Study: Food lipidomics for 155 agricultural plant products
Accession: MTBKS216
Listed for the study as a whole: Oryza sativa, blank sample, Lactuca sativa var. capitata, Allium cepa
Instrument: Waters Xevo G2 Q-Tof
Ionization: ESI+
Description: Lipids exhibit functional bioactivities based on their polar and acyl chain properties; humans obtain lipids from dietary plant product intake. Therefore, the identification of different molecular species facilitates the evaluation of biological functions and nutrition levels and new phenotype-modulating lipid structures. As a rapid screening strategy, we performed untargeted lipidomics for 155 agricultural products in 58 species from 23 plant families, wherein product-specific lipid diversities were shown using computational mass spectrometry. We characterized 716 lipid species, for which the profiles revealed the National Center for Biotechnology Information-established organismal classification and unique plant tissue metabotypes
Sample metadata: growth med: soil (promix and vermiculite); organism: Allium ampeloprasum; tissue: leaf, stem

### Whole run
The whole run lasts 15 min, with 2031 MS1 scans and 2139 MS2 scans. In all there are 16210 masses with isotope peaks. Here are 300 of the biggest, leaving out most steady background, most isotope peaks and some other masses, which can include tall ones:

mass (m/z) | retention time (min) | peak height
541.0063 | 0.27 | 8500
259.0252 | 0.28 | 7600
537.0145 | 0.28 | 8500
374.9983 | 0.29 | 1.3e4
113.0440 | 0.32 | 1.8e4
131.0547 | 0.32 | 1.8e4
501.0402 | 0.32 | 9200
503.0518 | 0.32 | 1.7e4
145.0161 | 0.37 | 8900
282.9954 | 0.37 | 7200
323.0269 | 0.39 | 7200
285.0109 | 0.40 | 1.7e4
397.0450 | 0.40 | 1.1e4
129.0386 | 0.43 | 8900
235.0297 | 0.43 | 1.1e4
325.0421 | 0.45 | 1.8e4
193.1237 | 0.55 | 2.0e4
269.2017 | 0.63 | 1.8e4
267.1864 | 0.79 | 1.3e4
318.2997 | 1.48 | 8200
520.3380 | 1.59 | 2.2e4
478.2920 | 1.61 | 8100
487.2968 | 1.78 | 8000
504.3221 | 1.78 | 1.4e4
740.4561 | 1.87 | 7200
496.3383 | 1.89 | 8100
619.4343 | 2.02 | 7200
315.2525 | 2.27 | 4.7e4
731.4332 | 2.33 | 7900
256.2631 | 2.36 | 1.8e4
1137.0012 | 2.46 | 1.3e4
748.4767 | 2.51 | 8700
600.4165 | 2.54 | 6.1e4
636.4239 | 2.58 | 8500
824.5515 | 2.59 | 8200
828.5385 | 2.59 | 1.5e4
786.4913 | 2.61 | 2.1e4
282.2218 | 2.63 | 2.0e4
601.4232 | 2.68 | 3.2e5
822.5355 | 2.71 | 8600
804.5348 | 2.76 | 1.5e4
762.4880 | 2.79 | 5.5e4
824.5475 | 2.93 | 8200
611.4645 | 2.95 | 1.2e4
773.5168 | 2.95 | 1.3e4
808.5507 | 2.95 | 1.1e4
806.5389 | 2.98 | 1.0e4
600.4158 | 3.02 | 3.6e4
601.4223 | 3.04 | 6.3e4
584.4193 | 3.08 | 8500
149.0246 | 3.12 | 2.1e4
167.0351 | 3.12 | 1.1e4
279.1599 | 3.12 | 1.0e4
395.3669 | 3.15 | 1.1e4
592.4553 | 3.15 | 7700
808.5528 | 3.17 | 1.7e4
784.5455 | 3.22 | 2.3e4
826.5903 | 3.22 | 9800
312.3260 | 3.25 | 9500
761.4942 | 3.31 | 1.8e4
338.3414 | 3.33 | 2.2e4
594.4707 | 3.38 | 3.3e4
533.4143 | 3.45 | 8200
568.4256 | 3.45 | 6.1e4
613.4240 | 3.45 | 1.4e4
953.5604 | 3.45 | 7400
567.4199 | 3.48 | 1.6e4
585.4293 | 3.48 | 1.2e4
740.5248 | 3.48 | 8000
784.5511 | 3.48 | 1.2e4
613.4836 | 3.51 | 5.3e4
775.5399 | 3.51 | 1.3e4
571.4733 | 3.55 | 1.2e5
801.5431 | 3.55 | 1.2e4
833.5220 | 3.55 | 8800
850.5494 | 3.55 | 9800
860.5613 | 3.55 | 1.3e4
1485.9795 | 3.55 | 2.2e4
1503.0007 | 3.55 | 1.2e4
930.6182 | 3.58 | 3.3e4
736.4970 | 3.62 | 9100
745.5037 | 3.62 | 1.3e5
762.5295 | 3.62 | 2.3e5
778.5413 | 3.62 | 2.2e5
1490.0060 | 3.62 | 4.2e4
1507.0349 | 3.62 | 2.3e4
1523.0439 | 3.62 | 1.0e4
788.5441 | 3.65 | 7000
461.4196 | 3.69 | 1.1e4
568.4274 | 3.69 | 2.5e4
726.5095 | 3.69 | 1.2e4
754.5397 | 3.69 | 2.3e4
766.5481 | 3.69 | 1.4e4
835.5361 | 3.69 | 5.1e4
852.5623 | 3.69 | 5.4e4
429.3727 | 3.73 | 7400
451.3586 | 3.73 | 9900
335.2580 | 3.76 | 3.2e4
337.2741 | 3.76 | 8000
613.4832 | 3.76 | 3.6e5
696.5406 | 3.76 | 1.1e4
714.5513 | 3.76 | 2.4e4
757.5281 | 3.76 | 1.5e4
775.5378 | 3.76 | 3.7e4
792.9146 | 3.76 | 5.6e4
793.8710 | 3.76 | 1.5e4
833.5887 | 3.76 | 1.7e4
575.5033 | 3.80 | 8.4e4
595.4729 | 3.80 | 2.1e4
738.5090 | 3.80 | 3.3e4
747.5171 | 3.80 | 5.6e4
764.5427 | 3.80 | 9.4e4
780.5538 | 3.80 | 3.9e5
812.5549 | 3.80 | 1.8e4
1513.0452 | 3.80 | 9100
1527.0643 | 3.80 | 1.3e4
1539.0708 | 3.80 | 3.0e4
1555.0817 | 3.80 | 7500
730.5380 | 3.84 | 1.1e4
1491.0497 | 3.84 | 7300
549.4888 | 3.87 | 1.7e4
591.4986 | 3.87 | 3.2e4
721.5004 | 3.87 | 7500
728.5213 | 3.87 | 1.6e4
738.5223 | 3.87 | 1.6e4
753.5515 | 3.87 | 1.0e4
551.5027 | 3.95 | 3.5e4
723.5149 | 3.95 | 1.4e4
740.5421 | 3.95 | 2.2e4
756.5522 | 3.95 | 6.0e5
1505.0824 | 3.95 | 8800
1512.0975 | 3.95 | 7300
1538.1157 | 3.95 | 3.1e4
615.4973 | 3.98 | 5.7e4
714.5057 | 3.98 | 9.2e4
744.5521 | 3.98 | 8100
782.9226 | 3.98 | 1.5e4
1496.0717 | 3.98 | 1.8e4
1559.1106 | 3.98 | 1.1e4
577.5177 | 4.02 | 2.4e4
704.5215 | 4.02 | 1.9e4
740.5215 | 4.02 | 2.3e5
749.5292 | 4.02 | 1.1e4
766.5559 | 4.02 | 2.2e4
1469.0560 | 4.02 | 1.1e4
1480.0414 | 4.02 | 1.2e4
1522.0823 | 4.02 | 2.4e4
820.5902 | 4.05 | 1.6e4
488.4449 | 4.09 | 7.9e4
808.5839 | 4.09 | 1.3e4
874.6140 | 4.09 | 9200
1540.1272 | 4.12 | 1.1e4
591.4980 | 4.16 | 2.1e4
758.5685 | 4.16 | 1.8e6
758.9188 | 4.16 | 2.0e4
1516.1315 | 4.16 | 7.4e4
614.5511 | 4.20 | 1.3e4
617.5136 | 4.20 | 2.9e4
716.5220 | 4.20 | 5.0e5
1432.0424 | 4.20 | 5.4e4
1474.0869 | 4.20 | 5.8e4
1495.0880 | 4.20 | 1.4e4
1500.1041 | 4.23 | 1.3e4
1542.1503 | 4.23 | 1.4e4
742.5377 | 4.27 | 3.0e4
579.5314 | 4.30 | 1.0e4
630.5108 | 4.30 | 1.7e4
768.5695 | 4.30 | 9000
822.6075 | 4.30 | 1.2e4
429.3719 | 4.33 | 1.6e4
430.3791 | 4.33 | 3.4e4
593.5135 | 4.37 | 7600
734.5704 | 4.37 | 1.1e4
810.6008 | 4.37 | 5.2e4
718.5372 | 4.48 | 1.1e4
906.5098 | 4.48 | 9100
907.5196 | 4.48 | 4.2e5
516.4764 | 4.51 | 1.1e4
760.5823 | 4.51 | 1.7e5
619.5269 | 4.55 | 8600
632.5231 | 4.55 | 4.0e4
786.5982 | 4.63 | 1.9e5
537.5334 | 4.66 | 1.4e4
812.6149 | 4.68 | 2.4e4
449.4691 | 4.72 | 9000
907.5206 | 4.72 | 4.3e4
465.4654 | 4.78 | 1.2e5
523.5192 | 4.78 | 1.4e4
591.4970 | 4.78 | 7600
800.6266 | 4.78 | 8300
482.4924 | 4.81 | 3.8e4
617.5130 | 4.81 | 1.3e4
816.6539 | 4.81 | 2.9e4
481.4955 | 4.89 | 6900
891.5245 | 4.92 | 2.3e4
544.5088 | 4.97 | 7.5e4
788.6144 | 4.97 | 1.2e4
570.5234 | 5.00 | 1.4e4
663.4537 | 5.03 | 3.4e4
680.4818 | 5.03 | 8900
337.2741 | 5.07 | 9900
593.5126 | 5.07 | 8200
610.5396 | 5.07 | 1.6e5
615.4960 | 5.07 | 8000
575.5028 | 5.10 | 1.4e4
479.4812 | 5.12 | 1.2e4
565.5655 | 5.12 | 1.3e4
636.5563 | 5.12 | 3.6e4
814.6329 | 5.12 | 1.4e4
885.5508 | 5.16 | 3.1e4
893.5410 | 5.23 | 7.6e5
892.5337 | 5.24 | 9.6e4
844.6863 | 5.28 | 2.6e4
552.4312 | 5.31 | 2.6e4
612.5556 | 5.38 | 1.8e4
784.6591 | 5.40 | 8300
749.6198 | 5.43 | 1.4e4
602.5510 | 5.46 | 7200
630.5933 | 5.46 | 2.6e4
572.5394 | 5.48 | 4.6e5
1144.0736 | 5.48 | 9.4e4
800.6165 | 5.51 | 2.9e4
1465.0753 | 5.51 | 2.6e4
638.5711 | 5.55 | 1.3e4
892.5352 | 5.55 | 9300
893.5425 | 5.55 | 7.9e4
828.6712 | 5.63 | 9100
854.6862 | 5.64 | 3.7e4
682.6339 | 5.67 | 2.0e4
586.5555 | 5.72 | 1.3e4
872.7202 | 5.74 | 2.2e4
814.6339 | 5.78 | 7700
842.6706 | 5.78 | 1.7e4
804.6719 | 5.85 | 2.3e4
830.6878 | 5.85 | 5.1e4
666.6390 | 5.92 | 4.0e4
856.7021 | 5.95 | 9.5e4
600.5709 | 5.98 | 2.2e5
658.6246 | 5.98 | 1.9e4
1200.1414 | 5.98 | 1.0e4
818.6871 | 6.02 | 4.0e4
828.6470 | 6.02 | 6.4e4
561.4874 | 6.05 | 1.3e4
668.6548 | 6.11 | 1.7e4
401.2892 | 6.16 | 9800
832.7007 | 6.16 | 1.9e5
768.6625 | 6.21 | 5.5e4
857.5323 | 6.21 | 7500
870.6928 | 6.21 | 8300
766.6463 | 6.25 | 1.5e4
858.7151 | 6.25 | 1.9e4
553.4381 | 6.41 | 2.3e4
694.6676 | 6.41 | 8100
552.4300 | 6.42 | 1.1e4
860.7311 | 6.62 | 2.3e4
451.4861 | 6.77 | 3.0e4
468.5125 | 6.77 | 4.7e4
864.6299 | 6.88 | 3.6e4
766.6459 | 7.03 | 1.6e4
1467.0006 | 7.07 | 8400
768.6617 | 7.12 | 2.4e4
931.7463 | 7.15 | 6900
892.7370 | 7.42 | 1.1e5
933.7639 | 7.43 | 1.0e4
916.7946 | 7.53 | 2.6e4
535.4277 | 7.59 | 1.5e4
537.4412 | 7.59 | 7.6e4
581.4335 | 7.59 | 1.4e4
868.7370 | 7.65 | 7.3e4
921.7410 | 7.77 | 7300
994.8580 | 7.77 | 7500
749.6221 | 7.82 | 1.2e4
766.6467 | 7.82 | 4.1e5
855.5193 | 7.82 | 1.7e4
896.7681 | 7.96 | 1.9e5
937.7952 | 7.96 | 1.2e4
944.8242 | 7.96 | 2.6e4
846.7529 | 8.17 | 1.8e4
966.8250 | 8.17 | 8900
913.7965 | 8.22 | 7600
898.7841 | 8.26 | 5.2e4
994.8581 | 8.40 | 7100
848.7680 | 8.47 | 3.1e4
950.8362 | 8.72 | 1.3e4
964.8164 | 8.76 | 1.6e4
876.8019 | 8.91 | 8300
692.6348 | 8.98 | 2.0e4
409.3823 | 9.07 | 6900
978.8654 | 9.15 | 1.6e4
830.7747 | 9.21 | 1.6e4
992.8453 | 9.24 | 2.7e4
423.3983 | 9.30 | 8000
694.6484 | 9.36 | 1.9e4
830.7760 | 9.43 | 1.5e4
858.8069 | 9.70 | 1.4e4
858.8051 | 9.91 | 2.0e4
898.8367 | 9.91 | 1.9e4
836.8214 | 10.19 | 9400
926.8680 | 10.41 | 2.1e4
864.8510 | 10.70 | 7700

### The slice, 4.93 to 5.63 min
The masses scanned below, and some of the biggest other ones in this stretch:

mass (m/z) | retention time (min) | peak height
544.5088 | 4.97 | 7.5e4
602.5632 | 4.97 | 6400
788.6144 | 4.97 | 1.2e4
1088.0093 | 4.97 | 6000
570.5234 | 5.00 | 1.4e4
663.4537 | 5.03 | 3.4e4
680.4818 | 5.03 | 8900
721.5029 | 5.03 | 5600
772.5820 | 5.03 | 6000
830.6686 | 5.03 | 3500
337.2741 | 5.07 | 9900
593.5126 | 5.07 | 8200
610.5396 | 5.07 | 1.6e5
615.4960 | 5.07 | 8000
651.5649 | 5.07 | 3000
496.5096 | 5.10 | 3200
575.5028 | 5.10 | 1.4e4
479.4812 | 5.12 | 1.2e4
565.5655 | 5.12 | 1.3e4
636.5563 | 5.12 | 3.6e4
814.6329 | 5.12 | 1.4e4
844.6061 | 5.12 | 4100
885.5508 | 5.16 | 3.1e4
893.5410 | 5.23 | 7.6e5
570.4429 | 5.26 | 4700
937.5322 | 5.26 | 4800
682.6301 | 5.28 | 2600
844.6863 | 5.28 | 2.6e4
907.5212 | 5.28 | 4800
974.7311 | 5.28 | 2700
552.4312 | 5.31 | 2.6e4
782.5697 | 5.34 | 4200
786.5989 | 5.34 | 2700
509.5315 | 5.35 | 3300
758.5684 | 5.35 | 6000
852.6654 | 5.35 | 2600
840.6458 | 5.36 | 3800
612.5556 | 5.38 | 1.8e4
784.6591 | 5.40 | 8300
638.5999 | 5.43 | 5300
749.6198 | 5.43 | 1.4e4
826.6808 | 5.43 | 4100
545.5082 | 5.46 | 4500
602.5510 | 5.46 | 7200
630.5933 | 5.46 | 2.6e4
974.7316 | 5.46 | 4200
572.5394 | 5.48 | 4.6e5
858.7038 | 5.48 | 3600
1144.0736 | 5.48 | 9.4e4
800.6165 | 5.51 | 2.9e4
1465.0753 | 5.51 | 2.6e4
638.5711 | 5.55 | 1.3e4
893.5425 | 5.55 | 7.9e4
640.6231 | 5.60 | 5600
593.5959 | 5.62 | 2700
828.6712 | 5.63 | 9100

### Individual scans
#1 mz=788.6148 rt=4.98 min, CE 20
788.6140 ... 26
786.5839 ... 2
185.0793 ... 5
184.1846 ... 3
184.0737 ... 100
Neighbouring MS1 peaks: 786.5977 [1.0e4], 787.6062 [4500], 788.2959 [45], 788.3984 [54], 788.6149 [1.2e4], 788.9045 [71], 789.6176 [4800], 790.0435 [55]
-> Ion C44H87NO8P+, likely [M+H]+ of C44H86NO8P; structure open. Class: Glycerophospholipids.
Peak formulas, by exact mass:
- 184.0737 = C5H15NO4P+
- 788.6140 = precursor

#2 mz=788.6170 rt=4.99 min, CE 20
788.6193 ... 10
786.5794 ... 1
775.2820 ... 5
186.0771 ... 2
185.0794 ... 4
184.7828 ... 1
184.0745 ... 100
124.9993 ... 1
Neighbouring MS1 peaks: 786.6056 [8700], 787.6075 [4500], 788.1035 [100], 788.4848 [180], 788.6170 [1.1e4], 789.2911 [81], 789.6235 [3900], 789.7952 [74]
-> phosphatidylcholine; PC 36:1; C44H86NO8P; [M+H]+.

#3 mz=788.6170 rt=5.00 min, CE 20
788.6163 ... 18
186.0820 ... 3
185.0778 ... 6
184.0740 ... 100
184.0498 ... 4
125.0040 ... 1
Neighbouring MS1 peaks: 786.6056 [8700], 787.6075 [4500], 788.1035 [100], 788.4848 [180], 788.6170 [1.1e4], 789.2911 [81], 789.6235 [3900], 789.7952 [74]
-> Fragments are those of a phosphatidylcholine. Mass fits PC 36:1, C44H86NO8P, as [M+H]+.
Peak formulas, by exact mass:
- 184.0740 = C5H15NO4P+
- 788.6163 = precursor

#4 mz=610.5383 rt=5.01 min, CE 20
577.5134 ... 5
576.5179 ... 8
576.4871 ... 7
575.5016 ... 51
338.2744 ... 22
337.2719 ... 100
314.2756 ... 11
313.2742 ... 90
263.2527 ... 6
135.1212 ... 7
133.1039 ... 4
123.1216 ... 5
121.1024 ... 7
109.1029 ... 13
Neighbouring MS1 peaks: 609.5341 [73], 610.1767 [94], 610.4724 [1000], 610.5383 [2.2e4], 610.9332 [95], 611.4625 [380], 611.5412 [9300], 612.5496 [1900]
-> The fragments point to diacylglycerol: DG 16:0_18:2, C37H68O5, [M+NH4]+.
Peak formulas, by exact mass:
- 313.2742 = C19H37O3+
- 337.2719 = C21H37O3+
- 575.5016 = C37H67O4+ loss of H2O + NH3

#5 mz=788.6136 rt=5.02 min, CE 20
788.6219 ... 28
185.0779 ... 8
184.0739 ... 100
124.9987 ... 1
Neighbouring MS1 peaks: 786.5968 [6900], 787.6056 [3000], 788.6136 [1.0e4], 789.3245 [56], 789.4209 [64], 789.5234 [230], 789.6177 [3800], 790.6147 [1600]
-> Ion C44H87NO8P+, likely [M+H]+ of C44H86NO8P; structure open. Class: Glycerophospholipids.
Peak formulas, by exact mass:
- 184.0739 = C5H15NO4P+
- 788.6219 = precursor

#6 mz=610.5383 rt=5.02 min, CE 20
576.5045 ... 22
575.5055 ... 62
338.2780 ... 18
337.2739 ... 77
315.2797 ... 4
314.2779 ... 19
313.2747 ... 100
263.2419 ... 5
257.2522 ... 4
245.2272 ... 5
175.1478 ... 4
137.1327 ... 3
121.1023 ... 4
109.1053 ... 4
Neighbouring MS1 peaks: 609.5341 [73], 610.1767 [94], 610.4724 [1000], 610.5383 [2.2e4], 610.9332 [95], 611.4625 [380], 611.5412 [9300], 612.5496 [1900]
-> DG 16:0_18:2, C37H68O5, [M+NH4]+; diacylglycerol by its class-specific fragments.
Peak formulas, by exact mass:
- 175.1478 = C13H19+
- 245.2272 = C18H29+
- 313.2747 = C19H37O3+
- 337.2739 = C21H37O3+
- 575.5055 = C37H67O4+ loss of H2O + NH3

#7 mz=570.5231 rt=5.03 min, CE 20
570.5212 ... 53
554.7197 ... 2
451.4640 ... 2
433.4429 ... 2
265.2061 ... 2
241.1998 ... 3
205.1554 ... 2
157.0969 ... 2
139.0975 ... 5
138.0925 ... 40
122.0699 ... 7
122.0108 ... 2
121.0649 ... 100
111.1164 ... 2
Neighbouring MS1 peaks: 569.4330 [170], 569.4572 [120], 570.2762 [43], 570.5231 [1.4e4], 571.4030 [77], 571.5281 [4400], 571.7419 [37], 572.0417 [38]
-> Lipid FA 30:1 amide of tyramine (C38H67NO2, [M+H]+), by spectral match. Belongs to N-acyl amide.
Peak formulas, by exact mass:
- 111.1164 = C8H15+
- 121.0649 = C8H9O+
- 433.4429 = C30H57O+
- 570.5212 = precursor

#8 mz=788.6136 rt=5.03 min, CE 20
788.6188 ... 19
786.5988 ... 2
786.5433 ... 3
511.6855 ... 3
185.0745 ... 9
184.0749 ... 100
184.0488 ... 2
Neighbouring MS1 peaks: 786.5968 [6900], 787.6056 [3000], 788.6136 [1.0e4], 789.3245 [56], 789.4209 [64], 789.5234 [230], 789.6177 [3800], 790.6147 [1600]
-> Level 3: PC 36:1 | C44H86NO8P | [M+H]+.
Peak formulas, by exact mass:
- 184.0749 = C12H10NO+
- 788.6188 = precursor

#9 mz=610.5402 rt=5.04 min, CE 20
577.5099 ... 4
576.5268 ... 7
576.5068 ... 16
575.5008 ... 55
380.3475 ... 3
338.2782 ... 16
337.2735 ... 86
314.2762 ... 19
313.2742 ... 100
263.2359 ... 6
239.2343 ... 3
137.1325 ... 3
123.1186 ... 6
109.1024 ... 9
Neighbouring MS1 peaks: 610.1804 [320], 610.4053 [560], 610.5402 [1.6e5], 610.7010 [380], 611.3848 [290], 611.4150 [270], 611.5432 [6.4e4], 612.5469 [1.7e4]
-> DG 16:0_18:2, C37H68O5, [M+NH4]+; diacylglycerol by its class-specific fragments.
Peak formulas, by exact mass:
- 263.2359 = C18H31O+
- 313.2742 = C19H37O3+
- 337.2735 = C21H37O3+
- 575.5008 = C37H67O4+ loss of H2O + NH3

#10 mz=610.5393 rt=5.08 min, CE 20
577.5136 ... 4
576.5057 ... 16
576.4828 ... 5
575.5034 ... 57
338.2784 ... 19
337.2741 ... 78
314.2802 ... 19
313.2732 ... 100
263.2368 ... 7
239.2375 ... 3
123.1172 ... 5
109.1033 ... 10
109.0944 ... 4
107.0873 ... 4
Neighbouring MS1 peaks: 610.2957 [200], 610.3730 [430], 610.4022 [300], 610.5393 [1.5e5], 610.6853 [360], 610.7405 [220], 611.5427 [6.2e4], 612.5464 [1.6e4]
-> The fragments point to diacylglycerol: DG 16:0_18:2, C37H68O5, [M+NH4]+.
Peak formulas, by exact mass:
- 123.1172 = C9H15+
- 263.2368 = C18H31O+
- 313.2732 = C19H37O3+
- 337.2741 = C21H37O3+
- 575.5034 = C37H67O4+ loss of H2O + NH3

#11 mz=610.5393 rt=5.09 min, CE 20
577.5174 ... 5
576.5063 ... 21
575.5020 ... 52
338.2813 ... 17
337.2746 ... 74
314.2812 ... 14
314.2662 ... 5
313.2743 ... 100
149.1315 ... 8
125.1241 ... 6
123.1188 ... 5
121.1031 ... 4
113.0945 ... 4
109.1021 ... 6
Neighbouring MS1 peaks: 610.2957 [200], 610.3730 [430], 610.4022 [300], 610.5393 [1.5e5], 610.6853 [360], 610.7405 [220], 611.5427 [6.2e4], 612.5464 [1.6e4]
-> Fragments are those of a diacylglycerol. Mass fits DG 16:0_18:2, C37H68O5, as [M+NH4]+.
Peak formulas, by exact mass:
- 109.1021 = C8H13+
- 149.1315 = C11H17+
- 313.2743 = C19H37O3+
- 337.2746 = C21H37O3+
- 575.5020 = C37H67O4+ loss of H2O + NH3

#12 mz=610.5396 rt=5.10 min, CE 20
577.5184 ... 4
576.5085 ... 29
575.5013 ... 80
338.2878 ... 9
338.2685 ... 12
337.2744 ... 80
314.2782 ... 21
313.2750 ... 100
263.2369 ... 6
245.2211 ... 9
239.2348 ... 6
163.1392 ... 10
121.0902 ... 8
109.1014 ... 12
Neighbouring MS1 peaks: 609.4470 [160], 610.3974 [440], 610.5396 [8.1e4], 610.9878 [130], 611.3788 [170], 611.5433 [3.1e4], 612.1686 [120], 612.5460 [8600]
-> The fragments point to diacylglycerol: DG 16:0_18:2, C37H68O5, [M+NH4]+.
Peak formulas, by exact mass:
- 109.1014 = C8H13+
- 263.2369 = C18H31O+
- 313.2750 = C19H37O3+
- 337.2744 = C21H37O3+
- 338.2685 = C20H36NO3+
- 575.5013 = C37H67O4+ loss of H2O + NH3
- 576.5085 = C37H68O4+•

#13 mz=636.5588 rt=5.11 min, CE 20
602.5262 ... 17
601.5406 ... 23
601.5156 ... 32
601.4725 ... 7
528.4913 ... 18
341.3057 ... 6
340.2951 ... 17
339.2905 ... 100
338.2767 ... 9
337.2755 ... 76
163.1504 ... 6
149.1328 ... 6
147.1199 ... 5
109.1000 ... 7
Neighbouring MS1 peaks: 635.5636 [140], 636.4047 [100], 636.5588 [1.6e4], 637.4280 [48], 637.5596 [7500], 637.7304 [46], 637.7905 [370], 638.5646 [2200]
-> The ion is C39H74NO5+. Class: Glycerolipids.
Peak formulas, by exact mass:
- 149.1328 = C11H17+
- 337.2755 = C21H37O3+
- 339.2905 = C21H39O3+
- 341.3057 = C21H41O3+
- 528.4913 = C36H64O2+•
- 601.5406 = C39H71NO3+•
- 602.5262 = C39H70O4+•

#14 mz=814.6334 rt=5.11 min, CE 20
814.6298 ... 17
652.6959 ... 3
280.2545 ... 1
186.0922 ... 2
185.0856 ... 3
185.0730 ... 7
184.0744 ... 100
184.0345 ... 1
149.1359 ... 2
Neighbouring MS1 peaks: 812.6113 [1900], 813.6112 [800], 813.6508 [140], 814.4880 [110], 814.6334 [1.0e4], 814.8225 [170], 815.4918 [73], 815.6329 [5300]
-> Lipid: PC 38:2 (C46H88NO8P, [M+H]+). Sum composition; the individual chains are not resolved.
Peak formulas, by exact mass:
- 184.0744 = C5H15NO4P+
- 814.6298 = precursor

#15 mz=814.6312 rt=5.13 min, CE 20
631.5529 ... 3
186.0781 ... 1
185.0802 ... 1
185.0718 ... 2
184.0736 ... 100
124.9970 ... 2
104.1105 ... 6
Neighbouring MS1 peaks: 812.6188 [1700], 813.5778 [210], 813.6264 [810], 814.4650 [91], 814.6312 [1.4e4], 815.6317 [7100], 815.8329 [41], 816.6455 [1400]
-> Lipid: PC 38:2 (C46H88NO8P, [M+H]+).
Peak formulas, by exact mass:
- 184.0736 = C5H15NO4P+

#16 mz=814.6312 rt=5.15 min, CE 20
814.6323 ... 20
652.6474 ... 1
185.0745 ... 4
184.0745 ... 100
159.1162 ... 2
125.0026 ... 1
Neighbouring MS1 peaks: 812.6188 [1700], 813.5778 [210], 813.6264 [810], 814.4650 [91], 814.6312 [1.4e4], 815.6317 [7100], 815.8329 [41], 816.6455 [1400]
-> Fragments are those of a phosphatidylcholine. Mass fits PC 38:2, C46H88NO8P, as [M+H]+.

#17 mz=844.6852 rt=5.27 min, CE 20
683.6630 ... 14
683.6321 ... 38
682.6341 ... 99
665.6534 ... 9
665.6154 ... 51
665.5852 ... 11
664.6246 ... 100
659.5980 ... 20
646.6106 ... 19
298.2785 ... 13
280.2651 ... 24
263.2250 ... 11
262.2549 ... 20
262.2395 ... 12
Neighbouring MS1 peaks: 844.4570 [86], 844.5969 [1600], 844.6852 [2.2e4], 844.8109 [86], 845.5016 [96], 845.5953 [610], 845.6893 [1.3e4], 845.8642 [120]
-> Ion C48H94NO10+, likely [M+H]+ of C48H93NO10; structure open. Class: Sphingolipids.
Peak formulas, by exact mass:
- 263.2250 = C17H29NO+•
- 280.2651 = C18H34NO+
- 646.6106 = C42H80NO3+
- 664.6246 = C42H82NO4+
- 665.5852 = C45H77O3+
- 682.6341 = C42H84NO5+
- 683.6321 = C46H83O3+

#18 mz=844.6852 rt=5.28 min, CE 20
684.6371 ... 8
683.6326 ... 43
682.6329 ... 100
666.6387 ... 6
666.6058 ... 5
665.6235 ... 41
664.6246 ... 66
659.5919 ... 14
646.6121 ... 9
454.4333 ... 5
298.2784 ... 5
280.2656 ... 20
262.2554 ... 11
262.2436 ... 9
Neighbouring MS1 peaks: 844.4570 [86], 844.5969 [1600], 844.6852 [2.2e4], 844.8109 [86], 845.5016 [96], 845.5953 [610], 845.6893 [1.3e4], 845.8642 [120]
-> Ion C48H94NO10+, likely [M+H]+ of C48H93NO10; structure open. Class: Sphingolipids.
Peak formulas, by exact mass:
- 646.6121 = C42H80NO3+
- 664.6246 = C42H82NO4+
- 665.6235 = C46H81O2+
- 666.6058 = C41H80NO5+
- 666.6387 = C42H84NO4+
- 682.6329 = C42H84NO5+
- 683.6326 = C46H83O3+

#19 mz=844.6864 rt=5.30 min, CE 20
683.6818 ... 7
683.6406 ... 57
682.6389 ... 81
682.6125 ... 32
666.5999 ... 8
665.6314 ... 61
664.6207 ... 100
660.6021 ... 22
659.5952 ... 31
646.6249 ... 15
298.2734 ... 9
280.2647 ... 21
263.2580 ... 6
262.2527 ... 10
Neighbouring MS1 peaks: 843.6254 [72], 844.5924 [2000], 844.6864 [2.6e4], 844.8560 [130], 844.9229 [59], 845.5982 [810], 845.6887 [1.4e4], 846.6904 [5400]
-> Ion C48H94NO10+, likely [M+H]+ of C48H93NO10; structure open. Class: Sphingolipids.
Peak formulas, by exact mass:
- 262.2527 = C18H32N+
- 280.2647 = C18H34NO+
- 298.2734 = C18H36NO2+
- 660.6021 = C43H80O4+•
- 664.6207 = C42H82NO4+
- 666.5999 = C41H80NO5+
- 682.6125 = C45H80NO3+

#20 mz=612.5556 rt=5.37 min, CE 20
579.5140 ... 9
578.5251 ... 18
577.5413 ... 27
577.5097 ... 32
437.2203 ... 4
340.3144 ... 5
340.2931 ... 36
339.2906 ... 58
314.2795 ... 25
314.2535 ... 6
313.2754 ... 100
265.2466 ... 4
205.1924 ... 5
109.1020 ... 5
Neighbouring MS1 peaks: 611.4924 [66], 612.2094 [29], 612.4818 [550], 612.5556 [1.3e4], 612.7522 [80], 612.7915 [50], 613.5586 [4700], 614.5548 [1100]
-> The ion is C37H74NO5+. Class: Glycerolipids.
Peak formulas, by exact mass:
- 109.1020 = C8H13+
- 313.2754 = C19H37O3+
- 339.2906 = C21H39O3+

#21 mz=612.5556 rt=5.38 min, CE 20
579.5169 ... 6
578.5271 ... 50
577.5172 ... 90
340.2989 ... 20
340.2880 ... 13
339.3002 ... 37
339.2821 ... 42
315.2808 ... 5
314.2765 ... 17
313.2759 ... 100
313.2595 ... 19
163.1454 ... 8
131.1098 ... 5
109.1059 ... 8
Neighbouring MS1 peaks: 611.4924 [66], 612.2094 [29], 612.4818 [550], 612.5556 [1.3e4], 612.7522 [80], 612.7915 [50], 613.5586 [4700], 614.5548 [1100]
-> The ion is C37H74NO5+. Class: Glycerolipids.
Peak formulas, by exact mass:
- 313.2759 = C22H35N+•
- 577.5172 = C37H69O4+ loss of H2O + NH3

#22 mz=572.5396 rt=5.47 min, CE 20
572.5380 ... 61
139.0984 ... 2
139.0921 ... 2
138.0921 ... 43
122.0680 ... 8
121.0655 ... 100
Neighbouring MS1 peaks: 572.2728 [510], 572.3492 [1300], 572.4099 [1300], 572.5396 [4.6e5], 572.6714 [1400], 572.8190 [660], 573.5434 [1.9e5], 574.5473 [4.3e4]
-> The ion is C38H70NO2+. Class: Phenols.
Peak formulas, by exact mass:
- 121.0655 = C8H9O+
- 138.0921 = C8H12NO+
- 572.5380 = precursor

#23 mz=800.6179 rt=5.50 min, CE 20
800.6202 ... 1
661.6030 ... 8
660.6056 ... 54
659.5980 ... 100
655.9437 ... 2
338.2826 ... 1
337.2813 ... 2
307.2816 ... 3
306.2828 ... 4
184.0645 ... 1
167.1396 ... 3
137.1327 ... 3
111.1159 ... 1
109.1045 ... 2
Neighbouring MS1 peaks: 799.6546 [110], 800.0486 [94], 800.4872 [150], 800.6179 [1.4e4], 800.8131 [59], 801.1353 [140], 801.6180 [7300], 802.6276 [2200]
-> Lipid: PE 40:2 (C45H86NO8P, [M+H]+).
Peak formulas, by exact mass:
- 659.5980 = C43H79O4+
- 660.6056 = C39H83NO4P+
- 800.6202 = precursor

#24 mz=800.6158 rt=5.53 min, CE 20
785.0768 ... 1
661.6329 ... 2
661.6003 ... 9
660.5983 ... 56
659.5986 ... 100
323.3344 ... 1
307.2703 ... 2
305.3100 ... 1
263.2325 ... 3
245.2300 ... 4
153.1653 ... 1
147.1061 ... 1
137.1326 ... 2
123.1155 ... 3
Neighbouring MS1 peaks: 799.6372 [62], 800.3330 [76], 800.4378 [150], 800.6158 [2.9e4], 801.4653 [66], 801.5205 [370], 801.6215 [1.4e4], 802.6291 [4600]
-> Level 3: PE 40:2 | C45H86NO8P | [M+H]+.
Peak formulas, by exact mass:
- 659.5986 = C43H79O4+

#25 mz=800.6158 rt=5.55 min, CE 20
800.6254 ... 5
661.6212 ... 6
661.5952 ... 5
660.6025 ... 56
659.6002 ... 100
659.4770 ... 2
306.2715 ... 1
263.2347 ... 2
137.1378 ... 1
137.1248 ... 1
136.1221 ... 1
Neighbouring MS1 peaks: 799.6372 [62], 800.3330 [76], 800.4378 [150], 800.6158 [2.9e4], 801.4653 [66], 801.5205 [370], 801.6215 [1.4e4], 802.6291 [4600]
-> [M+H]+ of PE 40:2, C45H86NO8P (rule-based lipid annotation). Only the total of carbons and double bonds is known.
Peak formulas, by exact mass:
- 659.6002 = C43H79O4+
- 660.6025 = C39H83NO4P+
- 800.6254 = precursor

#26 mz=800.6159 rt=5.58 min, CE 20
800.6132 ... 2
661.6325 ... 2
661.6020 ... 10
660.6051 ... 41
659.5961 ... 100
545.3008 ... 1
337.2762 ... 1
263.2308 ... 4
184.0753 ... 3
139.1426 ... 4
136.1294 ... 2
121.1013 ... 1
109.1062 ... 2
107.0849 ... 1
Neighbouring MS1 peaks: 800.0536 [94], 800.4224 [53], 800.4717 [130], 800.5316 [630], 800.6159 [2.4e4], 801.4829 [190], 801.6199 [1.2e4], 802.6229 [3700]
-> PE 40:2, C45H86NO8P, [M+H]+; phosphatidylethanolamine by its class-specific fragments.
Peak formulas, by exact mass:
- 659.5961 = C43H79O4+
- 660.6051 = C39H83NO4P+
- 800.6132 = precursor

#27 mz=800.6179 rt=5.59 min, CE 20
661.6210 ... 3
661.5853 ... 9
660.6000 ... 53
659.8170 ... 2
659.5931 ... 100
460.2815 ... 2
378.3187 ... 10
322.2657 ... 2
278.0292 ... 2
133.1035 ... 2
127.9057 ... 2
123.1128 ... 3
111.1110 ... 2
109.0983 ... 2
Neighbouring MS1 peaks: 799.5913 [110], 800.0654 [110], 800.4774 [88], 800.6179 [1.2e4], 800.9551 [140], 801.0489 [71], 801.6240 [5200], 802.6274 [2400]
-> Level 3: PE 40:2 | C45H86NO8P | [M+H]+.

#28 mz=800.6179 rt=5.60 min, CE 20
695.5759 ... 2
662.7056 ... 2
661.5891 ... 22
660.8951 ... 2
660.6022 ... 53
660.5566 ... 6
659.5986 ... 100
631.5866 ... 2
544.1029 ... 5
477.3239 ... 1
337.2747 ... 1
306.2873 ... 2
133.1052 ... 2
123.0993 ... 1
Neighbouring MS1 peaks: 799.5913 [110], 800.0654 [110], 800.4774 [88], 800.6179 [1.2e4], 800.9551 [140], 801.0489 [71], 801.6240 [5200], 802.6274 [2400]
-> phosphatidylethanolamine; PE 40:2; C45H86NO8P; [M+H]+.
Peak formulas, by exact mass:
- 659.5986 = C43H79O4+
- 660.5566 = C41H74NO5+
- 660.6022 = C39H83NO4P+
- 661.5891 = C39H82O5P+

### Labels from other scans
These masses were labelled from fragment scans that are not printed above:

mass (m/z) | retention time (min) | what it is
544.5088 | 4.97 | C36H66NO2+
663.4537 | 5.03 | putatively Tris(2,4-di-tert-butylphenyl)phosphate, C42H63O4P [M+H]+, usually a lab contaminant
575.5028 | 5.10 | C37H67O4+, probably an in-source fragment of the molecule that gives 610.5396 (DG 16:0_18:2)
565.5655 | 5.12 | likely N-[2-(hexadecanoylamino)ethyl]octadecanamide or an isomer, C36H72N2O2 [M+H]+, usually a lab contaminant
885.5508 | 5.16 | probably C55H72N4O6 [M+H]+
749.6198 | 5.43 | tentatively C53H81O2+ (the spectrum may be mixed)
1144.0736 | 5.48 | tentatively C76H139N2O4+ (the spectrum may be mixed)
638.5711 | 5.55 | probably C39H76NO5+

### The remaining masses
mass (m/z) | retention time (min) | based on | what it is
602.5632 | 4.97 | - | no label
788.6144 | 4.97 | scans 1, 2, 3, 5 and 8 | PC 36:1, C44H86NO8P [M+H]+
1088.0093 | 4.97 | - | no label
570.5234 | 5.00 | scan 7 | putatively FA 30:1 amide of tyramine, C38H67NO2 [M+H]+
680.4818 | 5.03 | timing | probably [M+NH4]+ of the molecule that gives 663.4537 (putatively Tris(2,4-di-tert-butylphenyl)phosphate), usually a lab contaminant
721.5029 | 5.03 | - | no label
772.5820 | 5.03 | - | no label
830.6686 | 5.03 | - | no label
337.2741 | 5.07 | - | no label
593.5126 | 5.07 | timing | probably [M+H]+ of the molecule that gives 610.5396 (DG 16:0_18:2)
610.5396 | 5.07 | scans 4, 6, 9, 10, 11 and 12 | DG 16:0_18:2, C37H68O5 [M+NH4]+
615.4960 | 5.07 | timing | probably [M+Na]+ of the molecule that gives 610.5396 (DG 16:0_18:2)
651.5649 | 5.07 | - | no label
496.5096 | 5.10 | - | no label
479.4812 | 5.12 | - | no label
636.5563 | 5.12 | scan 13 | C39H74NO5+
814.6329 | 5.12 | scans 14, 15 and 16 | PC 38:2, C46H88NO8P [M+H]+
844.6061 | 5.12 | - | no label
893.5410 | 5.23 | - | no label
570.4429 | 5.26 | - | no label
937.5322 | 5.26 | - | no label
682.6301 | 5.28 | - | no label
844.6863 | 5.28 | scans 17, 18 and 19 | probably C48H93NO10 [M+H]+
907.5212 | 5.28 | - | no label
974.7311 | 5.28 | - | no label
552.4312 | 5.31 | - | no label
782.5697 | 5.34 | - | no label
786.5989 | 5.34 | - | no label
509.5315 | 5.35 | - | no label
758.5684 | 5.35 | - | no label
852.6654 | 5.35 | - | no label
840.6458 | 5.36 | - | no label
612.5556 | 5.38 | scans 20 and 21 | C37H74NO5+
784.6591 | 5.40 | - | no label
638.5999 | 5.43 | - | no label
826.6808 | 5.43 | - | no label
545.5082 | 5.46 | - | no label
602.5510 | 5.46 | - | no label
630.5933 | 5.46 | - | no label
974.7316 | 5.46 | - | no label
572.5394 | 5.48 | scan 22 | C38H70NO2+
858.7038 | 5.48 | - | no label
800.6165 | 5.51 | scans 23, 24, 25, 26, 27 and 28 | PE 40:2, C45H86NO8P [M+H]+
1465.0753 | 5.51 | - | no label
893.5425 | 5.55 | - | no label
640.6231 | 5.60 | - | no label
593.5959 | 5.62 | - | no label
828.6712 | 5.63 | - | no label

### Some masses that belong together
- At 5.03 min, 2 masses probably come from one molecule, putatively Tris(2,4-di-tert-butylphenyl)phosphate (C42H63O4P), usually a lab contaminant: 663.4537 [M+H]+ and 680.4818 [M+NH4]+.
- At 5.07 min, 4 masses probably come from one molecule, DG 16:0_18:2 (C37H68O5): 610.5396 [M+NH4]+, 593.5126 [M+H]+, 615.4960 [M+Na]+ and 575.5028 fragment.